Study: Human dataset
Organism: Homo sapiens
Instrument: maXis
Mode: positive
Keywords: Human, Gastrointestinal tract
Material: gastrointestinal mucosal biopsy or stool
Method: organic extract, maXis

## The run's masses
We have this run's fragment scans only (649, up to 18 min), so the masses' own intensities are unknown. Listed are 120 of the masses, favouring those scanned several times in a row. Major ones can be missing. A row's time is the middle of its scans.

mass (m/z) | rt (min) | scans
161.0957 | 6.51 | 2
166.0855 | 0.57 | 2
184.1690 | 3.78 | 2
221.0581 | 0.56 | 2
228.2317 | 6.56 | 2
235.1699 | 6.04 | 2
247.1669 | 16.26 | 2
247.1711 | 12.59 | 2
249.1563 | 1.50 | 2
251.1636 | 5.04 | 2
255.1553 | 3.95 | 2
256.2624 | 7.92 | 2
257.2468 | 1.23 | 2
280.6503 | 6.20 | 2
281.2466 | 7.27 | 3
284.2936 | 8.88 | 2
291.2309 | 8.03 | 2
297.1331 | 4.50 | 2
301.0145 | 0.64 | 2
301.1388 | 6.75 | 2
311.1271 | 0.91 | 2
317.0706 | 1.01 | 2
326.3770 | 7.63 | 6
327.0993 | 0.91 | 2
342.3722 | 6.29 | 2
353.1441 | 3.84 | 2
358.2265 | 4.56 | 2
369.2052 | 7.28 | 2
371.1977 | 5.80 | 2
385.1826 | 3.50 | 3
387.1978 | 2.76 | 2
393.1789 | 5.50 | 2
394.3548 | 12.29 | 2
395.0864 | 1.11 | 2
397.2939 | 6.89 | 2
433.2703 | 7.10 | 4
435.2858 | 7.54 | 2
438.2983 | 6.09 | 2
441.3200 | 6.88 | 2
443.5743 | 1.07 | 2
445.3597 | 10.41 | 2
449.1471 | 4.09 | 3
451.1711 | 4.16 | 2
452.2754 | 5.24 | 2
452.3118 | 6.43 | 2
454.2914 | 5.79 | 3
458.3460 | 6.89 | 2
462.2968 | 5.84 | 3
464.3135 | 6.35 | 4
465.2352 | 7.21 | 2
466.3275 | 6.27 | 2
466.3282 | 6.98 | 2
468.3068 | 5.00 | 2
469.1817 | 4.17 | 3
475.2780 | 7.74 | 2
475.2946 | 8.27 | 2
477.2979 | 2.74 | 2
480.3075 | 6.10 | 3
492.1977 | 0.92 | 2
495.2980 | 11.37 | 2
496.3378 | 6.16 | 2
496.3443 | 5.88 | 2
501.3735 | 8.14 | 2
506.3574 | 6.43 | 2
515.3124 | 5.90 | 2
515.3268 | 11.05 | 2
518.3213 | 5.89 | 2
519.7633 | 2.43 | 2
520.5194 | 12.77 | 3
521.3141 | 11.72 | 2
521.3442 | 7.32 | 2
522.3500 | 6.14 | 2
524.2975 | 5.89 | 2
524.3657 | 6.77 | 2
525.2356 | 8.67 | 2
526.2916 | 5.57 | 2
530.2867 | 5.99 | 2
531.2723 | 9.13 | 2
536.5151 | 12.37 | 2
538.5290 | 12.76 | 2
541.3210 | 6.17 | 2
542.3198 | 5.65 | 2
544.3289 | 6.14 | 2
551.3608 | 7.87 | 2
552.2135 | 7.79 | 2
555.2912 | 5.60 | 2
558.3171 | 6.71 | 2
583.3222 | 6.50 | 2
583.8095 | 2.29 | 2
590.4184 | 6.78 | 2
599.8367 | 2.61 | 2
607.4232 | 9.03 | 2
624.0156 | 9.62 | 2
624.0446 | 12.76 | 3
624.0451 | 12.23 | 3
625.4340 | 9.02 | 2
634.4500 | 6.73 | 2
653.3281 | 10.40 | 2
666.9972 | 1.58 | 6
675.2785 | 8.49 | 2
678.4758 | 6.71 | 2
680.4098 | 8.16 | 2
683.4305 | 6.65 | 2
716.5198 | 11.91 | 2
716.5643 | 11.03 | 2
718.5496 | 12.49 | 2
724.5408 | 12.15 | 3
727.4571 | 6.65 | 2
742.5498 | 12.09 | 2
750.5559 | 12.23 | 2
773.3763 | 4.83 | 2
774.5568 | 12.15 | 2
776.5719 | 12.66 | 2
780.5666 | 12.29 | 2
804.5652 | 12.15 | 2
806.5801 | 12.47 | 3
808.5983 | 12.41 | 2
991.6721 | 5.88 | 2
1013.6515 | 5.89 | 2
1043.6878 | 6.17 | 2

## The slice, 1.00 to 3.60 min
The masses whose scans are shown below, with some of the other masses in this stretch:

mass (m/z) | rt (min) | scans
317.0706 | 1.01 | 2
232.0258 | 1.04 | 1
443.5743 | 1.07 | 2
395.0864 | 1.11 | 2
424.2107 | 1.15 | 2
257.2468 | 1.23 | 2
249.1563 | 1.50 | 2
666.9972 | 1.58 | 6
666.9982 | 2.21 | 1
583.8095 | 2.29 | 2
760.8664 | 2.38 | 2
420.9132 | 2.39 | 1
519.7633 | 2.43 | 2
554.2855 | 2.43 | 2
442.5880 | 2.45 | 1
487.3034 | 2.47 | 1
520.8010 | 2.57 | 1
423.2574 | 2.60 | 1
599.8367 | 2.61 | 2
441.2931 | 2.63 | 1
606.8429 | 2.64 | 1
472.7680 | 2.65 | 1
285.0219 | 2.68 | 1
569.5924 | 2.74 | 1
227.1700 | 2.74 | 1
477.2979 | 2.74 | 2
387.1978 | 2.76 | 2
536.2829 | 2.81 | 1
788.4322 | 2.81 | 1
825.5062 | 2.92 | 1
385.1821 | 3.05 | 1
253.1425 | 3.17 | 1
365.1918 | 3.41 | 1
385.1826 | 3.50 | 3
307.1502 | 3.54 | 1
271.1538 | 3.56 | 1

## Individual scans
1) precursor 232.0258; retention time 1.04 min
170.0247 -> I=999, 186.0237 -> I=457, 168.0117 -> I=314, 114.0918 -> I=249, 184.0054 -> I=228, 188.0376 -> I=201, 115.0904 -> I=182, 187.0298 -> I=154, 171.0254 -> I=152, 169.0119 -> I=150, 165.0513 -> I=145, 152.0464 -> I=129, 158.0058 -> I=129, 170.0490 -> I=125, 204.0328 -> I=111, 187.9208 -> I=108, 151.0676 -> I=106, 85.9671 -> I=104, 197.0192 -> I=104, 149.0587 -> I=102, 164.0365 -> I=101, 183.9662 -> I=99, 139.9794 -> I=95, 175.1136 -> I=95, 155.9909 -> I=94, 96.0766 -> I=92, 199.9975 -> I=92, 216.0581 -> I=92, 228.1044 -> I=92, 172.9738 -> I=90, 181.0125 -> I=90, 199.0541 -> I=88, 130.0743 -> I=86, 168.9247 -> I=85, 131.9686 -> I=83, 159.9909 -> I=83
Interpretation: C8H10NO5S+; most likely C8H9NO5S as [M+H]+. No structure assigned. A better scan would help confirm this. (p = 0.71).
Assigned peaks:
  168.0117 C7H6NO2S+ (CH2O2 + H2O lost)
  169.0119 C7H5O5+ (CH5NS lost)
  170.0247 C7H8NO2S+ (CH2O3 lost)
  181.0125 C8H5O5+
  184.0054 C7H6NO3S+ (CH4O2 lost)
  188.0376 C7H10NO3S+ (CO2 lost)
  204.0328 C7H10NO4S+ (CO lost)

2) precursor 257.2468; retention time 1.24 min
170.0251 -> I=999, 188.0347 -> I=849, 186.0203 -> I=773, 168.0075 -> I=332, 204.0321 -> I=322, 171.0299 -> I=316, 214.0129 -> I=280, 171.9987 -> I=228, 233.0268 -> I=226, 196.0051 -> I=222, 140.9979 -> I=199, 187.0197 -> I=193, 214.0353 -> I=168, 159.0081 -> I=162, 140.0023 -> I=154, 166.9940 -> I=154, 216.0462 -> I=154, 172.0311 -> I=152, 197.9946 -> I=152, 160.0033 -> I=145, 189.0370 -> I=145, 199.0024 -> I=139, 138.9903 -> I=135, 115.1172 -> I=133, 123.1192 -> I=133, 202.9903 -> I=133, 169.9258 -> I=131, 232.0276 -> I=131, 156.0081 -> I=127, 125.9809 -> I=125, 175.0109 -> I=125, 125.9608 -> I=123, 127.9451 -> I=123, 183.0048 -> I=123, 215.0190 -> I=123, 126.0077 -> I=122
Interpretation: Ion formula probably C16H33O2+. Some main peaks are unassigned, so the spectrum may be mixed.

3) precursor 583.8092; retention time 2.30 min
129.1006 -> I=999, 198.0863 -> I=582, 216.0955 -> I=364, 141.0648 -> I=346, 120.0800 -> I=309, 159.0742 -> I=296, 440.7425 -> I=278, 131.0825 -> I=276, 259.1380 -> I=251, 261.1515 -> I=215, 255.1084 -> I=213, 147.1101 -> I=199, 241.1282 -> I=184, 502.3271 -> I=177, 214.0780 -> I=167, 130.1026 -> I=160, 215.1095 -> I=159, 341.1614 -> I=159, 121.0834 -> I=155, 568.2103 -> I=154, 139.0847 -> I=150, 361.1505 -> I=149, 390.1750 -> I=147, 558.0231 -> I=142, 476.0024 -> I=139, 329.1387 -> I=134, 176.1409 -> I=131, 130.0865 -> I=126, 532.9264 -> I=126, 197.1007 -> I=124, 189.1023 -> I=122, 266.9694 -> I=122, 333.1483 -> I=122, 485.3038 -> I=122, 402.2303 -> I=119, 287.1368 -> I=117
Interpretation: By mass alone: 130.0865 C6H12NO2+, 120.0800 C8H10N+. Commonly read as 120.0800 (phenylalanine immonium), though other structures fit.

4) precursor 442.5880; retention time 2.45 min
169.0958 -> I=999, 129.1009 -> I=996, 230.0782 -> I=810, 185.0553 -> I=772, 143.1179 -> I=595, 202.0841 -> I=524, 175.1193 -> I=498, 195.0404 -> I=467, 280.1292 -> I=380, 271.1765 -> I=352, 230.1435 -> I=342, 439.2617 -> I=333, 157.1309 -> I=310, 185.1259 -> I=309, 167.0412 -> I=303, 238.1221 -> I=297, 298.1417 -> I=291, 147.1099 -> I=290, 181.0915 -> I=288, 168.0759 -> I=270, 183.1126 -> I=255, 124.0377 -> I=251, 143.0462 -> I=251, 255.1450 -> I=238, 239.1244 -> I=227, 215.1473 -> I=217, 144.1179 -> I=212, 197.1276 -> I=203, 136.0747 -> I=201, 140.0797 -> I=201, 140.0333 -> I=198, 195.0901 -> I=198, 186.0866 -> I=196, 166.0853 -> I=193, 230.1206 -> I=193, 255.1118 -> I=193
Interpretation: By mass alone: 143.1179 C7H15N2O+, 140.0333 C6H6NO3+.

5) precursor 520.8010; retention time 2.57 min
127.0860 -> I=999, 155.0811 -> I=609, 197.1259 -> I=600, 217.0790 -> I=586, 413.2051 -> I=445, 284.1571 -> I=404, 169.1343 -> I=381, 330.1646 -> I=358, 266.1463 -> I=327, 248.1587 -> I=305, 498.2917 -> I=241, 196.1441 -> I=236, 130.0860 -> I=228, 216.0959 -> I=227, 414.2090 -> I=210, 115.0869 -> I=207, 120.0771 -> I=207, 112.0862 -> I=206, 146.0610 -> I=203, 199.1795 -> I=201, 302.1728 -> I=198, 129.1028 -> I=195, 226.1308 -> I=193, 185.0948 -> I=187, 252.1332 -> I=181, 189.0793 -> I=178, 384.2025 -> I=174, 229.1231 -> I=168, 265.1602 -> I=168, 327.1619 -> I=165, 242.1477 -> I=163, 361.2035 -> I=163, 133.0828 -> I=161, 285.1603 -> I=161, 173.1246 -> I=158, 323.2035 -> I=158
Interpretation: By mass alone: 129.1028 C6H13N2O+, 115.0869 C5H11N2O+.

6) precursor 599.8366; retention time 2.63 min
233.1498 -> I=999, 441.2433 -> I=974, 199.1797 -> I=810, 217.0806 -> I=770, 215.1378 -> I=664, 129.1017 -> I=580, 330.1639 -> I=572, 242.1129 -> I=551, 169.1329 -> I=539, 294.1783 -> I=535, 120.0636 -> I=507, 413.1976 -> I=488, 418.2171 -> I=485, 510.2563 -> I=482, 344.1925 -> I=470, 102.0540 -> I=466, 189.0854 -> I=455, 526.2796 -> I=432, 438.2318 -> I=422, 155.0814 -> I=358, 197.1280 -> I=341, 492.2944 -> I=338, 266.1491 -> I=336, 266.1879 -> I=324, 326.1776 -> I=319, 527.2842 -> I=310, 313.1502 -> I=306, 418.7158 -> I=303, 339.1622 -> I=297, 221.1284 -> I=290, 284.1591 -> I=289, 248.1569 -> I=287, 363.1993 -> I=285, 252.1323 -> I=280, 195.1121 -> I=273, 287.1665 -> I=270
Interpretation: By mass alone: 120.0636 C4H10NO3+, 102.0540 C4H8NO2+.

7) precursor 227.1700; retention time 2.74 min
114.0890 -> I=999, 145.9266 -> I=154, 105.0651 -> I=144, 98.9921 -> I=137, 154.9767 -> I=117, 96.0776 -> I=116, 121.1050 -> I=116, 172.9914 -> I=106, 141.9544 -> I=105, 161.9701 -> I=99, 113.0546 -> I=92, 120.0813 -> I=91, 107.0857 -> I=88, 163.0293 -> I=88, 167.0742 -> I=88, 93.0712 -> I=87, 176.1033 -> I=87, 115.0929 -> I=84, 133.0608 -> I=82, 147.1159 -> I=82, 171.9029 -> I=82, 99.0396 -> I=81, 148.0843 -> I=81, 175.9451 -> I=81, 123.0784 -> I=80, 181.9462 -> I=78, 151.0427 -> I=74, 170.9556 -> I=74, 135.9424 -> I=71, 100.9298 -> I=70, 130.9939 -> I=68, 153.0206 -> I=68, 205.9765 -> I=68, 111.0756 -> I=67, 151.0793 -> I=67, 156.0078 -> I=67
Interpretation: The ion at 114.0890 would be the monomer if this is a proton-bound dimer.

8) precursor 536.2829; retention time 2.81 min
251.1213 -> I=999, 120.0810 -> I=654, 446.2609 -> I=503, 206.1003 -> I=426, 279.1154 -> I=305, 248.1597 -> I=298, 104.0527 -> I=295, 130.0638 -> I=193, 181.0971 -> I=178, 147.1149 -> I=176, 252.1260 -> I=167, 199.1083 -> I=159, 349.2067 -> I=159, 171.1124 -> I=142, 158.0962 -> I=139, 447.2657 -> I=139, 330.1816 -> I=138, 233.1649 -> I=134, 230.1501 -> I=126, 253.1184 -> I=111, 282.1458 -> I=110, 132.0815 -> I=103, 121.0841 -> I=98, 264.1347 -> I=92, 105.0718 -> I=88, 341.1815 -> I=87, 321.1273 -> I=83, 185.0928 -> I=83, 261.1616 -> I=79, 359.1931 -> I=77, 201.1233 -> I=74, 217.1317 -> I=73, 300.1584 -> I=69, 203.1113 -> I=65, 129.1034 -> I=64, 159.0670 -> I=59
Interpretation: By mass alone: 158.0962 C11H12N+, 120.0810 C8H10N+. Commonly read as 120.0810 (phenylalanine immonium), though other structures fit.

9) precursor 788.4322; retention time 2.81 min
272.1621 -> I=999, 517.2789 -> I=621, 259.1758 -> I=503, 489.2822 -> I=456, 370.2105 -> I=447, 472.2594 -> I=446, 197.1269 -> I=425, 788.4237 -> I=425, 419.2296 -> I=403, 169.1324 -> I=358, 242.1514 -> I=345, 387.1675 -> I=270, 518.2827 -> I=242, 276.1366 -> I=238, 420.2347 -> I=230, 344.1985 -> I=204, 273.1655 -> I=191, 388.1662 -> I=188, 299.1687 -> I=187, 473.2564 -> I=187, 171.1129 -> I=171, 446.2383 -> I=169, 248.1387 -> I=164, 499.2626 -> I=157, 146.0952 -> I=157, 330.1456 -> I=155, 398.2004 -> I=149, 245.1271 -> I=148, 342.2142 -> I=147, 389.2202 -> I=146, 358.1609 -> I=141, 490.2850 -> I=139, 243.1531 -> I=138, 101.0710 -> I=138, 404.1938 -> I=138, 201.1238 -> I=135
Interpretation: By mass alone: 101.0710 C4H9N2O+.

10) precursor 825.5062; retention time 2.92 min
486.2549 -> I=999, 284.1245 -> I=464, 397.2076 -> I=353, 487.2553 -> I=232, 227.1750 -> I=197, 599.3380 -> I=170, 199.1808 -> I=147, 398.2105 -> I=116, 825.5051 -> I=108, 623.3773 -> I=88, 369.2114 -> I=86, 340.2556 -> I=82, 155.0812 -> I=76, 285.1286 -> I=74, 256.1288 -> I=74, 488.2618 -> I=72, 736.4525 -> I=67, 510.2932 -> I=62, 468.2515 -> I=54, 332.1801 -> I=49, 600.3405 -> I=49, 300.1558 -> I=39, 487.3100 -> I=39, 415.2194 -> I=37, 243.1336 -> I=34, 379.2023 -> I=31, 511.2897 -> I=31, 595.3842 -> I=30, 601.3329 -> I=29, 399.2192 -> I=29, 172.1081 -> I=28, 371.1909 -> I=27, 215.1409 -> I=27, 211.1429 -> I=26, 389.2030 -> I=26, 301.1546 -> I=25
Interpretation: Ion formula probably C39H69N8O11+. (p = 0.76).
Assigned peaks:
  155.0812 C7H11N2O2+
  199.1808 C11H23N2O+
  227.1750 C12H23N2O2+
  510.2932 C24H40N5O7+
  736.4525 C36H62N7O9+ (C3H7NO2 lost)
  825.5051 precursor

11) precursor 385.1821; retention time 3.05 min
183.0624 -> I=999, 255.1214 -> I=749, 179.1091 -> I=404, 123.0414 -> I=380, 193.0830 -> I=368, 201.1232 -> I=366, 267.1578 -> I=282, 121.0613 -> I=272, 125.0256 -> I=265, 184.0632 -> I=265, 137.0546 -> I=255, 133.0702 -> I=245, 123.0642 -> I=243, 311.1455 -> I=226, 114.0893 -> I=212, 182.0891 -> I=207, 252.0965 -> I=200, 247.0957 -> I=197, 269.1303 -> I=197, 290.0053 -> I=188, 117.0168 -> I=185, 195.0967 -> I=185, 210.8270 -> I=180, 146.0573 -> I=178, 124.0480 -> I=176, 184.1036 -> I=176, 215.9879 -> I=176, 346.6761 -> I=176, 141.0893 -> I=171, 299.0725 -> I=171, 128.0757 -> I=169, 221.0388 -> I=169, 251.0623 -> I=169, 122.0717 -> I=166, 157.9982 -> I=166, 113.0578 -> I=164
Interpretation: Ion formula probably C19H29O8+. A better scan would help confirm this. Some main peaks are unassigned, so the spectrum may be mixed.

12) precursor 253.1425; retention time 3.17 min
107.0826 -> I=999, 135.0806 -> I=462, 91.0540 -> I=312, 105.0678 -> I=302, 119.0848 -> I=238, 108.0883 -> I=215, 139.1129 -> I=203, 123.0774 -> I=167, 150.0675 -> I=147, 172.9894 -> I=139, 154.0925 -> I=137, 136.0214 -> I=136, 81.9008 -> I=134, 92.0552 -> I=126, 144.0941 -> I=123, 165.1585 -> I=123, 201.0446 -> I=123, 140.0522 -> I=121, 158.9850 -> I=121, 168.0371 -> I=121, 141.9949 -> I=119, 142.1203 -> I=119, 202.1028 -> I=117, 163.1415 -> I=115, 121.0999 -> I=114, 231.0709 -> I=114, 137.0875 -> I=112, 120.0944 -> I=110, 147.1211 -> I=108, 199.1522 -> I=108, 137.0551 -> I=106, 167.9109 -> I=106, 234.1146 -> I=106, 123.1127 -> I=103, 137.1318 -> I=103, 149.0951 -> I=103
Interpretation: Ion formula probably C14H21O4+. Some main peaks are unassigned, so the spectrum may be mixed.

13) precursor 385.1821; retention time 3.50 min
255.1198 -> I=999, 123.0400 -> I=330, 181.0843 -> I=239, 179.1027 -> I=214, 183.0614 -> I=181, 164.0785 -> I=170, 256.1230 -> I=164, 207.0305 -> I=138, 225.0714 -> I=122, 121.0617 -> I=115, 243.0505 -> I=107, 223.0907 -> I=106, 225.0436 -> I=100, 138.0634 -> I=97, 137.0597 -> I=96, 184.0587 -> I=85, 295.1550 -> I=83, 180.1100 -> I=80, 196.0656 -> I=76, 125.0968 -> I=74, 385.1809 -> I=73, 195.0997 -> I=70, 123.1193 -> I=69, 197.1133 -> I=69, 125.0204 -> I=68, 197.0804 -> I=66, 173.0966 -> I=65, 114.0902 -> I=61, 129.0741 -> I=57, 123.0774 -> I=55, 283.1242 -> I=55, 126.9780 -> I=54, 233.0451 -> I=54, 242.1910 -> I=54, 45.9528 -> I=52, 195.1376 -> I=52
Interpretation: Tentatively Artesunate, CC1CCC2C(C)C(OC(=O)CCC(=O)O)OC3OC4(C)CCC1C32OO4 or a related isomer (C19H28O8, [M+H]+). Some main peaks are unassigned, so the spectrum may be mixed.

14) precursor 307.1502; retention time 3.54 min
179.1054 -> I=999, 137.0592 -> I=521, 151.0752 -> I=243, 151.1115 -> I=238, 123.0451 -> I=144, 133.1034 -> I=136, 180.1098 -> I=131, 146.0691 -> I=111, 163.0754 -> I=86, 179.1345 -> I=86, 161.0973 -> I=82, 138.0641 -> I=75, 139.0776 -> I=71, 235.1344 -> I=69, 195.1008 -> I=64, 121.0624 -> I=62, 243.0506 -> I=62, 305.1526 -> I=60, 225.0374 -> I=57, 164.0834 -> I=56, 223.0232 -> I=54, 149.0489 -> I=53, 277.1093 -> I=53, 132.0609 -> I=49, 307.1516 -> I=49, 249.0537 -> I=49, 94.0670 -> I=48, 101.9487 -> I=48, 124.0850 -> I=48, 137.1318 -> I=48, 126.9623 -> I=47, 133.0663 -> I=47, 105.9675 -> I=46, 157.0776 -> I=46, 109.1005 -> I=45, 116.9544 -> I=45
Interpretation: Ion formula probably C15H24NaO5+. A better scan would help confirm this. (p = 0.70).
Assigned peaks:
  109.1005 C8H13+
  121.0624 C6H10NaO+
  126.9623 C2NaO5+
  137.0592 C8H9O2+
  137.1318 C10H17+
  151.0752 C9H11O2+
  151.1115 C10H15O+
  163.0754 C10H11O2+
  179.1054 C11H15O2+
  195.1008 C11H15O3+
  307.1516 precursor

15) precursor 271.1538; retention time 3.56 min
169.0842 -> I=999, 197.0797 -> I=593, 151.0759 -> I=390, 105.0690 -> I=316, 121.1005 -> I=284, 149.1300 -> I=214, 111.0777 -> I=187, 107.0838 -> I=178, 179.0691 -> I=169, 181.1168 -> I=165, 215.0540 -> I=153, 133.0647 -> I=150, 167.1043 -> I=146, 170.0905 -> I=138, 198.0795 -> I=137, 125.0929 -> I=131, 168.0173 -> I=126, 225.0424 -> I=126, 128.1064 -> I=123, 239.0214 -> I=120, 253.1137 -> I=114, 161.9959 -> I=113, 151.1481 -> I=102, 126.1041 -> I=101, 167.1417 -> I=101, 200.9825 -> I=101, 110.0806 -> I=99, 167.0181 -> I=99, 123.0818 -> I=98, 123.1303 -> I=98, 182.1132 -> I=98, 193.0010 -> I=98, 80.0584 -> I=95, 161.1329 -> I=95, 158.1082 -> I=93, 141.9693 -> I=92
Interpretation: C14H23O5+; most likely C14H22O5 as [M+H]+. No structure assigned. (p = 0.71).
Assigned peaks:
  105.0690 C8H9+
  107.0838 C8H11+
  121.1005 C9H13+
  133.0647 C9H9O+
  151.0759 C9H11O2+
  151.1481 C11H19+
  161.1329 C12H17+
  167.1417 C11H19O+
  169.0842 C9H13O3+
  197.0797 C10H13O4+ (C4H10O lost)
Chance of each structure for C14H22O5 [M+H]+:
  diethyl 5-oxocyclooctane-1,1-dicarboxylate, CCOC(=O)C1(C(=O)OCC)CCCC(=O)CCC1, p=14%
  C=CC1CC(C(=O)OCC)(C(=O)OCC)CC1(C)O, p=3%
  CC(C)(C)OC(=O)C1CC2(CCC(CC(=O)O)O2)C1, p=3%
  diethyl 2-(3-oxobutyl)-2-prop-2-enylpropanedioate, C=CCC(CCC(C)=O)(C(=O)OCC)C(=O)OCC, p=3%
  other, p=77%

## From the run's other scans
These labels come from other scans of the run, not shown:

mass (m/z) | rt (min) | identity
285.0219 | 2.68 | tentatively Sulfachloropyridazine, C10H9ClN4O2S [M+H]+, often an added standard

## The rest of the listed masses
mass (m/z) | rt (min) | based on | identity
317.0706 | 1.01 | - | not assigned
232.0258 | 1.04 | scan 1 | probably C8H9NO5S [M+H]+
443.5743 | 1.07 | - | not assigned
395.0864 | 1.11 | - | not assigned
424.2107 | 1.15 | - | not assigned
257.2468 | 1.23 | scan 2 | tentatively C16H33O2+ (the spectrum may be mixed)
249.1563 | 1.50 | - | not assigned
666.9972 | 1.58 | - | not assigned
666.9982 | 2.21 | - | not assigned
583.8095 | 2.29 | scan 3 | not assigned
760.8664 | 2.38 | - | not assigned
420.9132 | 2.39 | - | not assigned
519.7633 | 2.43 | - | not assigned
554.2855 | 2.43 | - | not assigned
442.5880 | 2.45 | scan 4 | not assigned
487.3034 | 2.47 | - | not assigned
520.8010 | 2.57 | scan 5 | not assigned
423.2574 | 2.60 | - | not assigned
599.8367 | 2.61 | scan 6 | not assigned
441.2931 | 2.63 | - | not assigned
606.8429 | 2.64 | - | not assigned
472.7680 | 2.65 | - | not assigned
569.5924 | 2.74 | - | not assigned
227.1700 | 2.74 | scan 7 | not assigned
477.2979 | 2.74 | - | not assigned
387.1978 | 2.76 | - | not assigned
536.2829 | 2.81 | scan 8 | not assigned
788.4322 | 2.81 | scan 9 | not assigned
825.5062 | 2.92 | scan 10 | tentatively C39H69N8O11+
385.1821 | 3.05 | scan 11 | tentatively C19H29O8+ (the spectrum may be mixed)
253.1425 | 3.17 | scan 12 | tentatively C14H21O4+ (the spectrum may be mixed)
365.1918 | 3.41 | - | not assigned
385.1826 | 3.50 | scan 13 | tentatively Artesunate or an isomer, C19H28O8 [M+H]+ (the spectrum may be mixed)
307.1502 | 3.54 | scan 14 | tentatively C15H24NaO5+
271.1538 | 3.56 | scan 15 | probably C14H22O5 [M+H]+